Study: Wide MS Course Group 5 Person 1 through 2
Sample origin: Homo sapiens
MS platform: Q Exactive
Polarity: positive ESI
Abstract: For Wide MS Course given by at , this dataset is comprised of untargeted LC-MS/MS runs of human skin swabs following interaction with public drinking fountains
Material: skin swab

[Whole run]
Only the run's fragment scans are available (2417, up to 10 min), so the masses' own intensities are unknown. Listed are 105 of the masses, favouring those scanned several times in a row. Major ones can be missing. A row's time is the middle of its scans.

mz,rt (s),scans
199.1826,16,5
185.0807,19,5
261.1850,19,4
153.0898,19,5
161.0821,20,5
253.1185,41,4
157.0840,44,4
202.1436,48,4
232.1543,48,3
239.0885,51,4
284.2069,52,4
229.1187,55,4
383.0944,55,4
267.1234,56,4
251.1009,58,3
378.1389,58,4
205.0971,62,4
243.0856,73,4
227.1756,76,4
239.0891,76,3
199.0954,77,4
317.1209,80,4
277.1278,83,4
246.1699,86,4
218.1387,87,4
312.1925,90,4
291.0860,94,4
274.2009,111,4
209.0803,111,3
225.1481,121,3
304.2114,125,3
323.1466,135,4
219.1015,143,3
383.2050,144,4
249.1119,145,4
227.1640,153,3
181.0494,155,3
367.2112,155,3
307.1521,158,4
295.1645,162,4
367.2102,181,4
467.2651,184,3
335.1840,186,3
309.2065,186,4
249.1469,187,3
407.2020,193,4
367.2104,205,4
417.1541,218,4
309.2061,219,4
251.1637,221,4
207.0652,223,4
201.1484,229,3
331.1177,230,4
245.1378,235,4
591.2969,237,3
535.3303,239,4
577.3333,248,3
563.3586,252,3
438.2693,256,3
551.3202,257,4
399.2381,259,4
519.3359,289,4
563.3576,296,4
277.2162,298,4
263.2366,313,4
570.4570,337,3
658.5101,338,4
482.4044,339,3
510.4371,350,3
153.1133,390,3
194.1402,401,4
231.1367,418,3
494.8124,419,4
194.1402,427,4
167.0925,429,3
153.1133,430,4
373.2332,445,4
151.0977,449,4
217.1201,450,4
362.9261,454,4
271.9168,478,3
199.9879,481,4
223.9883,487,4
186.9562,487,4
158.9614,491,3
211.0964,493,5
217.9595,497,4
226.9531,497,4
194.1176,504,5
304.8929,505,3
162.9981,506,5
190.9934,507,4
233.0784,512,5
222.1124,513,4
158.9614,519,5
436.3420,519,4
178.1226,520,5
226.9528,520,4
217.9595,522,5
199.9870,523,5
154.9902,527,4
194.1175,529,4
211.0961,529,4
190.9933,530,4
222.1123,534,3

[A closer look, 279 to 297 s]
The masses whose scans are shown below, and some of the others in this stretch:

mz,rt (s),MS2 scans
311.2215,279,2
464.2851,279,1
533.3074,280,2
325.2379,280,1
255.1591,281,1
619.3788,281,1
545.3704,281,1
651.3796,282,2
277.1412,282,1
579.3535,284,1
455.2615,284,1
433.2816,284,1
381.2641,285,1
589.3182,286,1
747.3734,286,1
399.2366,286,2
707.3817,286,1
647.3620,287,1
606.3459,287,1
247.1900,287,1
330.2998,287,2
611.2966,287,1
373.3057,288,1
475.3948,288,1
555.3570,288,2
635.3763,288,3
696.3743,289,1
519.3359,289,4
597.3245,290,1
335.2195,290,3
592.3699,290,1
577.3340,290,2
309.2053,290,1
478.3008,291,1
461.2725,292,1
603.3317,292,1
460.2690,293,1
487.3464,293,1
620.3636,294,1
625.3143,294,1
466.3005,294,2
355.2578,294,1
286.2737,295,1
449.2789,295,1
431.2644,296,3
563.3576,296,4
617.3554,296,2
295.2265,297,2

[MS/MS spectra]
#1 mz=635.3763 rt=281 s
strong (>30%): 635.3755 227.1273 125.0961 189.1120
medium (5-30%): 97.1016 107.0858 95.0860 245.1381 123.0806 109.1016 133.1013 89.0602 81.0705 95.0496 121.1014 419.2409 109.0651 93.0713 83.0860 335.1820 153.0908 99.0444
Fragments with one fitting formula: 133.1013 C10H13+, 121.1014 C9H13+, 109.1016 C8H13+, 109.0651 C7H9O+, 107.0858 C8H11+, 99.0444 C5H7O2+, 97.1016 C7H13+, 95.0860 C7H11+, 95.0496 C6H7O+, 89.0602 C4H9O2+, 83.0860 C6H11+, 81.0705 C6H9+. Ranked ion formulas (unconfirmed): C33H56NaO10+ 0.08.

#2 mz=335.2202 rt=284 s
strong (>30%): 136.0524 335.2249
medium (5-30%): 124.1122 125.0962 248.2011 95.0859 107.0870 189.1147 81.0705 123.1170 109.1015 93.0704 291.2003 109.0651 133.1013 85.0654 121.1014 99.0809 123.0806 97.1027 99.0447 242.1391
Fragments with one fitting formula: 133.1013 C10H13+, 124.1122 C8H14N+, 123.1170 C9H15+, 121.1014 C9H13+, 109.1015 C8H13+, 109.0651 C7H9O+, 99.0809 C6H11O+, 99.0447 C5H7O2+, 95.0859 C7H11+, 93.0704 C7H9+, 85.0654 C5H9O+, 81.0705 C6H9+.

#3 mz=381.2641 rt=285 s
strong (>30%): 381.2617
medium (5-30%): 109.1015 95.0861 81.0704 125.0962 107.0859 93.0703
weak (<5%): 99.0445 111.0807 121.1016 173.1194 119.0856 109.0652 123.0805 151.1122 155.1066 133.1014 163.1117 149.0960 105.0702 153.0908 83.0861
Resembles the [M+H-H2O]+ spectrum of FA 18:3;O2 (m/z 293.2111); the precursor differs by +C4H8O2. That gives C22H37O5+. The scaffold is a hypothesis.
Annotated peaks:
  381.2617: C22H37O5+ precursor
  163.1117: C11H15O+
  155.1066: C9H15O2+
  151.1122: C10H15O+
  149.0960: C10H13O+
  133.1014: C10H13+
  121.1016: C9H13+
  119.0856: C9H11+
  111.0807: C7H11O+
  109.1015: C8H13+
  109.0652: C7H9O+
  107.0859: C8H11+
  105.0702: C8H9+
  95.0861: C7H11+
  93.0703: C7H9+
  83.0861: C6H11+
  81.0704: C6H9+

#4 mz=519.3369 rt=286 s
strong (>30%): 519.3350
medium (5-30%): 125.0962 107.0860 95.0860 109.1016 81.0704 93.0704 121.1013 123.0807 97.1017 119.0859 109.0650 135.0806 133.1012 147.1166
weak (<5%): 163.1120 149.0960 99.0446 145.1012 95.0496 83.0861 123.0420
Fragments with one fitting formula: 147.1166 C11H15+, 145.1012 C11H13+, 133.1012 C10H13+, 121.1013 C9H13+, 119.0859 C9H11+, 109.1016 C8H13+, 109.0650 C7H9O+, 107.0860 C8H11+, 99.0446 C5H7O2+, 97.1017 C7H13+, 95.0860 C7H11+, 95.0496 C6H7O+, 93.0704 C7H9+, 83.0861 C6H11+, 81.0704 C6H9+. Ranked ion formulas (unconfirmed): C36H43N2O+ 0.24; C34H48O2P+ 0.10.

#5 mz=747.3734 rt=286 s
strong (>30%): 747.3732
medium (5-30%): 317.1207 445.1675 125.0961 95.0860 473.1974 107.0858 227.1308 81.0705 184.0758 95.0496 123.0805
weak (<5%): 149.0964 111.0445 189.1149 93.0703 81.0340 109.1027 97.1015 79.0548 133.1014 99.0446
Fragments with one fitting formula: 149.0964 C10H13O+, 133.1014 C10H13+, 111.0445 C6H7O2+, 107.0858 C8H11+, 99.0446 C5H7O2+, 97.1015 C7H13+, 95.0860 C7H11+, 95.0496 C6H7O+, 93.0703 C7H9+, 81.0705 C6H9+, 81.0340 C5H5O+, 79.0548 C6H7+.

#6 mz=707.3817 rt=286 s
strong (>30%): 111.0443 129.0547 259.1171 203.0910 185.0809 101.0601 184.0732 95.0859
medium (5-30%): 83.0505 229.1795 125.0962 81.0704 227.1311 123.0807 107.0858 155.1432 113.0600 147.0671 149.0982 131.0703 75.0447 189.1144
Fragments with one fitting formula: 113.0600 C6H9O2+, 111.0443 C6H7O2+, 107.0858 C8H11+, 101.0601 C5H9O2+, 95.0859 C7H11+, 81.0704 C6H9+, 75.0447 C3H7O2+.

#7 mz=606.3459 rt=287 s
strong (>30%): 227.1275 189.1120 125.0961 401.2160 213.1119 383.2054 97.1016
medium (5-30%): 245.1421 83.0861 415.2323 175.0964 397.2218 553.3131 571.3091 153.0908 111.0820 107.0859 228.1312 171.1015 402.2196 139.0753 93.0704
The ion is C29H52NO12+.
Annotated peaks:
  571.3091: C29H47O11+ loss of H2O + NH3
  415.2323: C21H35O8+
  401.2160: C20H33O8+
  397.2218: C21H33O7+
  383.2054: C20H31O7+
  245.1421: C15H19NO2+•
  227.1275: C12H19O4+
  213.1119: C11H17O4+
  189.1120: C9H17O4+
  175.0964: C8H15O4+
  171.1015: C9H15O3+
  153.0908: C9H13O2+
  139.0753: C8H11O2+
  107.0859: C8H11+
  97.1016: C7H13+
  93.0704: C7H9+
  83.0861: C6H11+

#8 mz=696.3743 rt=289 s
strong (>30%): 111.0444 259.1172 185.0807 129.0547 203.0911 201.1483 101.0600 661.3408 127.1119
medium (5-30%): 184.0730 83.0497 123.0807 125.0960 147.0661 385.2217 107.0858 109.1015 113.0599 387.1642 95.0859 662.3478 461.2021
Losses from the precursor: H2O + NH3 to 661.3408. Fragments with one fitting formula: 127.1119 C8H15O+, 113.0599 C6H9O2+, 111.0444 C6H7O2+, 109.1015 C8H13+, 107.0858 C8H11+, 101.0600 C5H9O2+, 95.0859 C7H11+, 83.0497 C5H7O+. Ranked ion formulas (unconfirmed): C39H54NO10+ 0.42.

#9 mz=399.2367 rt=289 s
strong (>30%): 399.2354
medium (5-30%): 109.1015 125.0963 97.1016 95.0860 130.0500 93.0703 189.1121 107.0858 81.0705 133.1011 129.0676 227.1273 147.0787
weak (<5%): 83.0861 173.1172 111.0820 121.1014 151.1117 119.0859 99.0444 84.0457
Fragments with one fitting formula: 133.1011 C10H13+, 130.0500 C5H8NO3+, 121.1014 C9H13+, 119.0859 C9H11+, 109.1015 C8H13+, 107.0858 C8H11+, 99.0444 C5H7O2+, 97.1016 C7H13+, 95.0860 C7H11+, 93.0703 C7H9+, 83.0861 C6H11+, 81.0705 C6H9+.

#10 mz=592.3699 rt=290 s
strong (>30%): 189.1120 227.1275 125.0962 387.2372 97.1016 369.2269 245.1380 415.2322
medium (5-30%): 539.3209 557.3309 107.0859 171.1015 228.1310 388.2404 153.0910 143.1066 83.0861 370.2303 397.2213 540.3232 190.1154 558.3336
C29H54NO11+; most likely C29H50O11 as [M+NH4]+. No structure assigned.
Annotated peaks:
  557.3309: C29H49O10+ loss of H2O + NH3
  539.3209: C29H47O9+ loss of 2 H2O + NH3
  415.2322: C21H35O8+
  387.2372: C20H35O7+
  369.2269: C20H33O6+
  245.1380: C12H21O5+
  227.1275: C12H19O4+
  189.1120: C9H17O4+
  171.1015: C9H15O3+
  153.0910: C9H13O2+
  143.1066: C8H15O2+
  107.0859: C8H11+
  97.1016: C7H13+
  83.0861: C6H11+

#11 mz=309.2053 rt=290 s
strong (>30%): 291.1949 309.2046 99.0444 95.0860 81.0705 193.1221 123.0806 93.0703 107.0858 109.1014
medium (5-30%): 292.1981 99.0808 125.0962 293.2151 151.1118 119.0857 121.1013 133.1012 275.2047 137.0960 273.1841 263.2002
The ion is C18H29O4+.
Annotated peaks:
  309.2046: C18H29O4+ precursor
  291.1949: C18H27O3+ loss of H2O
  273.1841: C18H25O2+ loss of 2 H2O
  263.2002: C17H27O2+ loss of CH2O2
  193.1221: C12H17O2+
  151.1118: C10H15O+
  137.0960: C9H13O+
  133.1012: C10H13+
  121.1013: C9H13+
  119.0857: C9H11+
  109.1014: C8H13+
  107.0858: C8H11+
  99.0808: C6H11O+
  99.0444: C5H7O2+
  95.0860: C7H11+
  93.0703: C7H9+
  81.0705: C6H9+

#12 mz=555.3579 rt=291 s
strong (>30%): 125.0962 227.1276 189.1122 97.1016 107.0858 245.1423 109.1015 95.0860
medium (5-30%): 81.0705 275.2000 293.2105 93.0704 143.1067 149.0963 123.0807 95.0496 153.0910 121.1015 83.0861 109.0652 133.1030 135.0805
Fragments with one fitting formula: 121.1015 C9H13+, 109.1015 C8H13+, 109.0652 C7H9O+, 107.0858 C8H11+, 97.1016 C7H13+, 95.0860 C7H11+, 95.0496 C6H7O+, 93.0704 C7H9+, 83.0861 C6H11+, 81.0705 C6H9+. Ranked ion formulas (unconfirmed): C28H51N4O5S+ 0.23.

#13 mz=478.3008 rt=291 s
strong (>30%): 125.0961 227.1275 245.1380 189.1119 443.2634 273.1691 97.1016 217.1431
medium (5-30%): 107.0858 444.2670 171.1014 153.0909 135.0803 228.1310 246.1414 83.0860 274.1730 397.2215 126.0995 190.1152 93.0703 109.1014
C23H44NO9+; most likely C23H40O9 as [M+NH4]+. No structure assigned. Class: Glycerolipids.
Possible structures for C23H40O9 [M+NH4]+ (probability):
  CCOC(=O)CCCCCCCC(=O)OCC(O)COC(=O)CCCCCCCC(=O)O (in silico), p=0.08
  CCOC(=O)CCCCCCCC(=O)OCC(CO)OC(=O)CCCCCCCC(=O)O (in silico), p=0.06
  CCOC(=O)CCCCCCCC(=O)OC(CO)COC(=O)CCCCCCCC(=O)O (in silico), p=0.03
  none of these, p=0.83
Annotated peaks:
  443.2634: C23H39O8+ loss of H2O + NH3
  397.2215: C21H33O7+
  273.1691: C14H25O5+
  245.1380: C12H21O5+
  227.1275: C12H19O4+
  217.1431: C11H21O4+
  189.1119: C9H17O4+
  171.1014: C9H15O3+
  153.0909: C9H13O2+
  135.0803: C9H11O+
  109.1014: C8H13+
  107.0858: C8H11+
  97.1016: C7H13+
  93.0703: C7H9+
  83.0860: C6H11+

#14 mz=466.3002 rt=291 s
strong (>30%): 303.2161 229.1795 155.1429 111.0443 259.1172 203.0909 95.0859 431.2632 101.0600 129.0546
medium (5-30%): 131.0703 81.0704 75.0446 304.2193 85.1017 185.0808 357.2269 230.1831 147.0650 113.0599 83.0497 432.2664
C22H44NO9+; most likely C22H40O9 as [M+NH4]+. No structure assigned.
Annotated peaks:
  431.2632: C22H39O8+ loss of H2O + NH3
  357.2269: C19H33O6+
  303.2161: C16H31O5+
  229.1795: C13H25O3+
  203.0909: C9H15O5+
  185.0808: C9H13O4+
  155.1429: C10H19O+
  147.0650: C6H11O4+
  131.0703: C6H11O3+
  129.0546: C6H9O3+
  113.0599: C6H9O2+
  111.0443: C6H7O2+
  101.0600: C5H9O2+
  95.0859: C7H11+
  85.1017: C6H13+
  83.0497: C5H7O+
  81.0704: C6H9+
  75.0446: C3H7O2+

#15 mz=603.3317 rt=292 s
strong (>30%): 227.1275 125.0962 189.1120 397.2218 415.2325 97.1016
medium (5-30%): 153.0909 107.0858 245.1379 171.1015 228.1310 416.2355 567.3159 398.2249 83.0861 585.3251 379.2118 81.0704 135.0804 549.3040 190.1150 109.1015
Fragments with one fitting formula: 109.1015 C8H13+, 107.0858 C8H11+, 97.1016 C7H13+, 83.0861 C6H11+, 81.0704 C6H9+.

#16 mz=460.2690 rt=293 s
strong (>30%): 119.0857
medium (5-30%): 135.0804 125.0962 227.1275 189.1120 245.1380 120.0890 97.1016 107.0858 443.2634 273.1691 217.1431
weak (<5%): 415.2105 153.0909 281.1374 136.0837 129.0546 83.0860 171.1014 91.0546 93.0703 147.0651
Level 4: C25H35N5O2 | [M+Na]+.
Annotated peaks:
  415.2105: C23H28N4NaO2+ loss of C2H7N
  273.1691: C13H22N4NaO+
  245.1380: C11H18N4NaO+
  227.1275: C11H16N4Na+
  217.1431: C10H18N4Na+
  189.1120: C8H14N4Na+
  135.0804: C9H11O+
  119.0857: C9H11+
  107.0858: C8H11+
  97.1016: C7H13+

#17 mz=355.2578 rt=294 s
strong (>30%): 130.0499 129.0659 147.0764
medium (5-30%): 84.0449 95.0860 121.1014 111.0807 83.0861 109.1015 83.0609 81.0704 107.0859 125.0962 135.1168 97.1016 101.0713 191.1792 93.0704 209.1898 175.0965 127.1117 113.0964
C19H35N2O4+; most likely C19H34N2O4 as [M+H]+. No structure assigned.
Annotated peaks:
  209.1898: C14H25O+
  191.1792: C14H23+
  175.0965: C8H15O4+
  147.0764: C5H11N2O3+
  135.1168: C10H15+
  130.0499: C5H8NO3+
  129.0659: C5H9N2O2+
  127.1117: C8H15O+
  121.1014: C9H13+
  113.0964: C7H13O+
  111.0807: C7H11O+
  109.1015: C8H13+
  107.0859: C8H11+
  101.0713: C4H9N2O+
  97.1016: C7H13+
  95.0860: C7H11+
  93.0704: C7H9+
  84.0449: C4H6NO+
  83.0861: C6H11+
  83.0609: C4H7N2+
  81.0704: C6H9+

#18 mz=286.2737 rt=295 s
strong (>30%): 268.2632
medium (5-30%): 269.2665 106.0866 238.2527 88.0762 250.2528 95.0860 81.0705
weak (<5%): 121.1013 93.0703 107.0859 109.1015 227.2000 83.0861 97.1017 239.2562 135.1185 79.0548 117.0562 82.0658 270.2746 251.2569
The ion is C17H36NO2+.
Annotated peaks:
  268.2632: C17H34NO+ loss of H2O
  250.2528: C17H32N+ loss of 2 H2O
  238.2527: C16H32N+ loss of CH4O2
  227.2000: C14H27O2+ loss of C3H9N
  121.1013: C9H13+
  109.1015: C8H13+
  107.0859: C8H11+
  106.0866: C4H12NO2+
  97.1017: C7H13+
  95.0860: C7H11+
  93.0703: C7H9+
  88.0762: C4H10NO+
  83.0861: C6H11+
  81.0705: C6H9+

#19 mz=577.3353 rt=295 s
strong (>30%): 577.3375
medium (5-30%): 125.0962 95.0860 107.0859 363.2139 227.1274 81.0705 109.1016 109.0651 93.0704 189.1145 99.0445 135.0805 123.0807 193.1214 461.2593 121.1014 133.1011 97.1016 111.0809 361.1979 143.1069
Fragments with one fitting formula: 143.1069 C8H15O2+, 133.1011 C10H13+, 121.1014 C9H13+, 111.0809 C7H11O+, 109.1016 C8H13+, 109.0651 C7H9O+, 107.0859 C8H11+, 99.0445 C5H7O2+, 97.1016 C7H13+, 95.0860 C7H11+, 93.0704 C7H9+, 81.0705 C6H9+.

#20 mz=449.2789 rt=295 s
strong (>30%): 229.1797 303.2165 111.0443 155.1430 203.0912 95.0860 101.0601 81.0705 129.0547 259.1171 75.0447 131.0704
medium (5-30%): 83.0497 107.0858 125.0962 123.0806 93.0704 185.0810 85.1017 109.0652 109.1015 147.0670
Fragments with one fitting formula: 111.0443 C6H7O2+, 109.1015 C8H13+, 109.0652 C7H9O+, 107.0858 C8H11+, 101.0601 C5H9O2+, 95.0860 C7H11+, 93.0704 C7H9+, 85.1017 C6H13+, 83.0497 C5H7O+, 81.0705 C6H9+, 75.0447 C3H7O2+.

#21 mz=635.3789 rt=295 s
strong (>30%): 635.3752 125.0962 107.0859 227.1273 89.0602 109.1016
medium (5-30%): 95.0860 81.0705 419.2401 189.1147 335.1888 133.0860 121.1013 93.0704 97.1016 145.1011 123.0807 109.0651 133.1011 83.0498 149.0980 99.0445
Fragments with one fitting formula: 145.1011 C11H13+, 133.1011 C10H13+, 121.1013 C9H13+, 109.1016 C8H13+, 109.0651 C7H9O+, 107.0859 C8H11+, 99.0445 C5H7O2+, 97.1016 C7H13+, 95.0860 C7H11+, 93.0704 C7H9+, 89.0602 C4H9O2+, 83.0498 C5H7O+, 81.0705 C6H9+.

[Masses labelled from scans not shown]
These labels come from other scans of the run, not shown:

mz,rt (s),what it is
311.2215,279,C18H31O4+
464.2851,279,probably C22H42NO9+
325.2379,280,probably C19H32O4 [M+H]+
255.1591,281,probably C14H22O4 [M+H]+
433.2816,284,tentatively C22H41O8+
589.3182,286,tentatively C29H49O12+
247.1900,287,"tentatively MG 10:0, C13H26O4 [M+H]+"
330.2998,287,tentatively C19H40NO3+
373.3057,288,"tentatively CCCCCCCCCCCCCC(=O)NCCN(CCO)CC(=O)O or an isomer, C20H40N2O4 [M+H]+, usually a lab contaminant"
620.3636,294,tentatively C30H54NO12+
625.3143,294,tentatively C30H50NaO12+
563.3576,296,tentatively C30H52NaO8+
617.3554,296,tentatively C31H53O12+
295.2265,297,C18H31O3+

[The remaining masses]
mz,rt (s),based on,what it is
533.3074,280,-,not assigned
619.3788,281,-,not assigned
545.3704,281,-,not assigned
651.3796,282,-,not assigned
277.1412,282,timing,probably [M+Na]+ of the molecule that gives 255.1591 (C14H22O4)
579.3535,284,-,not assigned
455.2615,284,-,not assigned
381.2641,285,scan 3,C22H37O5+
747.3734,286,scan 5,not assigned
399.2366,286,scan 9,not assigned
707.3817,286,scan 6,not assigned
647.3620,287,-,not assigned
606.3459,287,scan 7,C29H52NO12+
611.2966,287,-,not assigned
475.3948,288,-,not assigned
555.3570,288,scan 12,not assigned
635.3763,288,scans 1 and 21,not assigned
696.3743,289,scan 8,not assigned
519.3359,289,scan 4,not assigned
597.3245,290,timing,probably [M+Na]+ of the molecule that gives 592.3699 (C29H50O11)
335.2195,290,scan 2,not assigned
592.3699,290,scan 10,probably C29H50O11 [M+NH4]+
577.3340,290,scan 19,not assigned
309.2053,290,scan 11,C18H29O4+
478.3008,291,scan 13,probably C23H40O9 [M+NH4]+
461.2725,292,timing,probably [M+H]+ of the molecule that gives 478.3008 (C23H40O9)
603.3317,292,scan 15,not assigned
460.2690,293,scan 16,probably C25H35N5O2 [M+Na]+
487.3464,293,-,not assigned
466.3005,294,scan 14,probably C22H40O9 [M+NH4]+
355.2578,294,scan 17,probably C19H34N2O4 [M+H]+
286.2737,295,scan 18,C17H36NO2+
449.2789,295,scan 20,not assigned
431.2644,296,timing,probably [M+H-H2O]+ of the molecule that gives 466.3005 (C22H40O9)

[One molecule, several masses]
- At 281 s, 2 masses probably come from one molecule, C14H22O4: 255.1591 [M+H]+ and 277.1412 [M+Na]+.
- At 290 s, 2 masses probably come from one molecule, C29H50O11: 592.3699 [M+NH4]+ and 597.3245 [M+Na]+.
- At 291 s, 2 masses probably come from one molecule, C23H40O9: 478.3008 [M+NH4]+ and 461.2725 [M+H]+.
- At 294 s, 2 masses probably come from one molecule, C22H40O9: 466.3005 [M+NH4]+ and 431.2644 [M+H-H2O]+.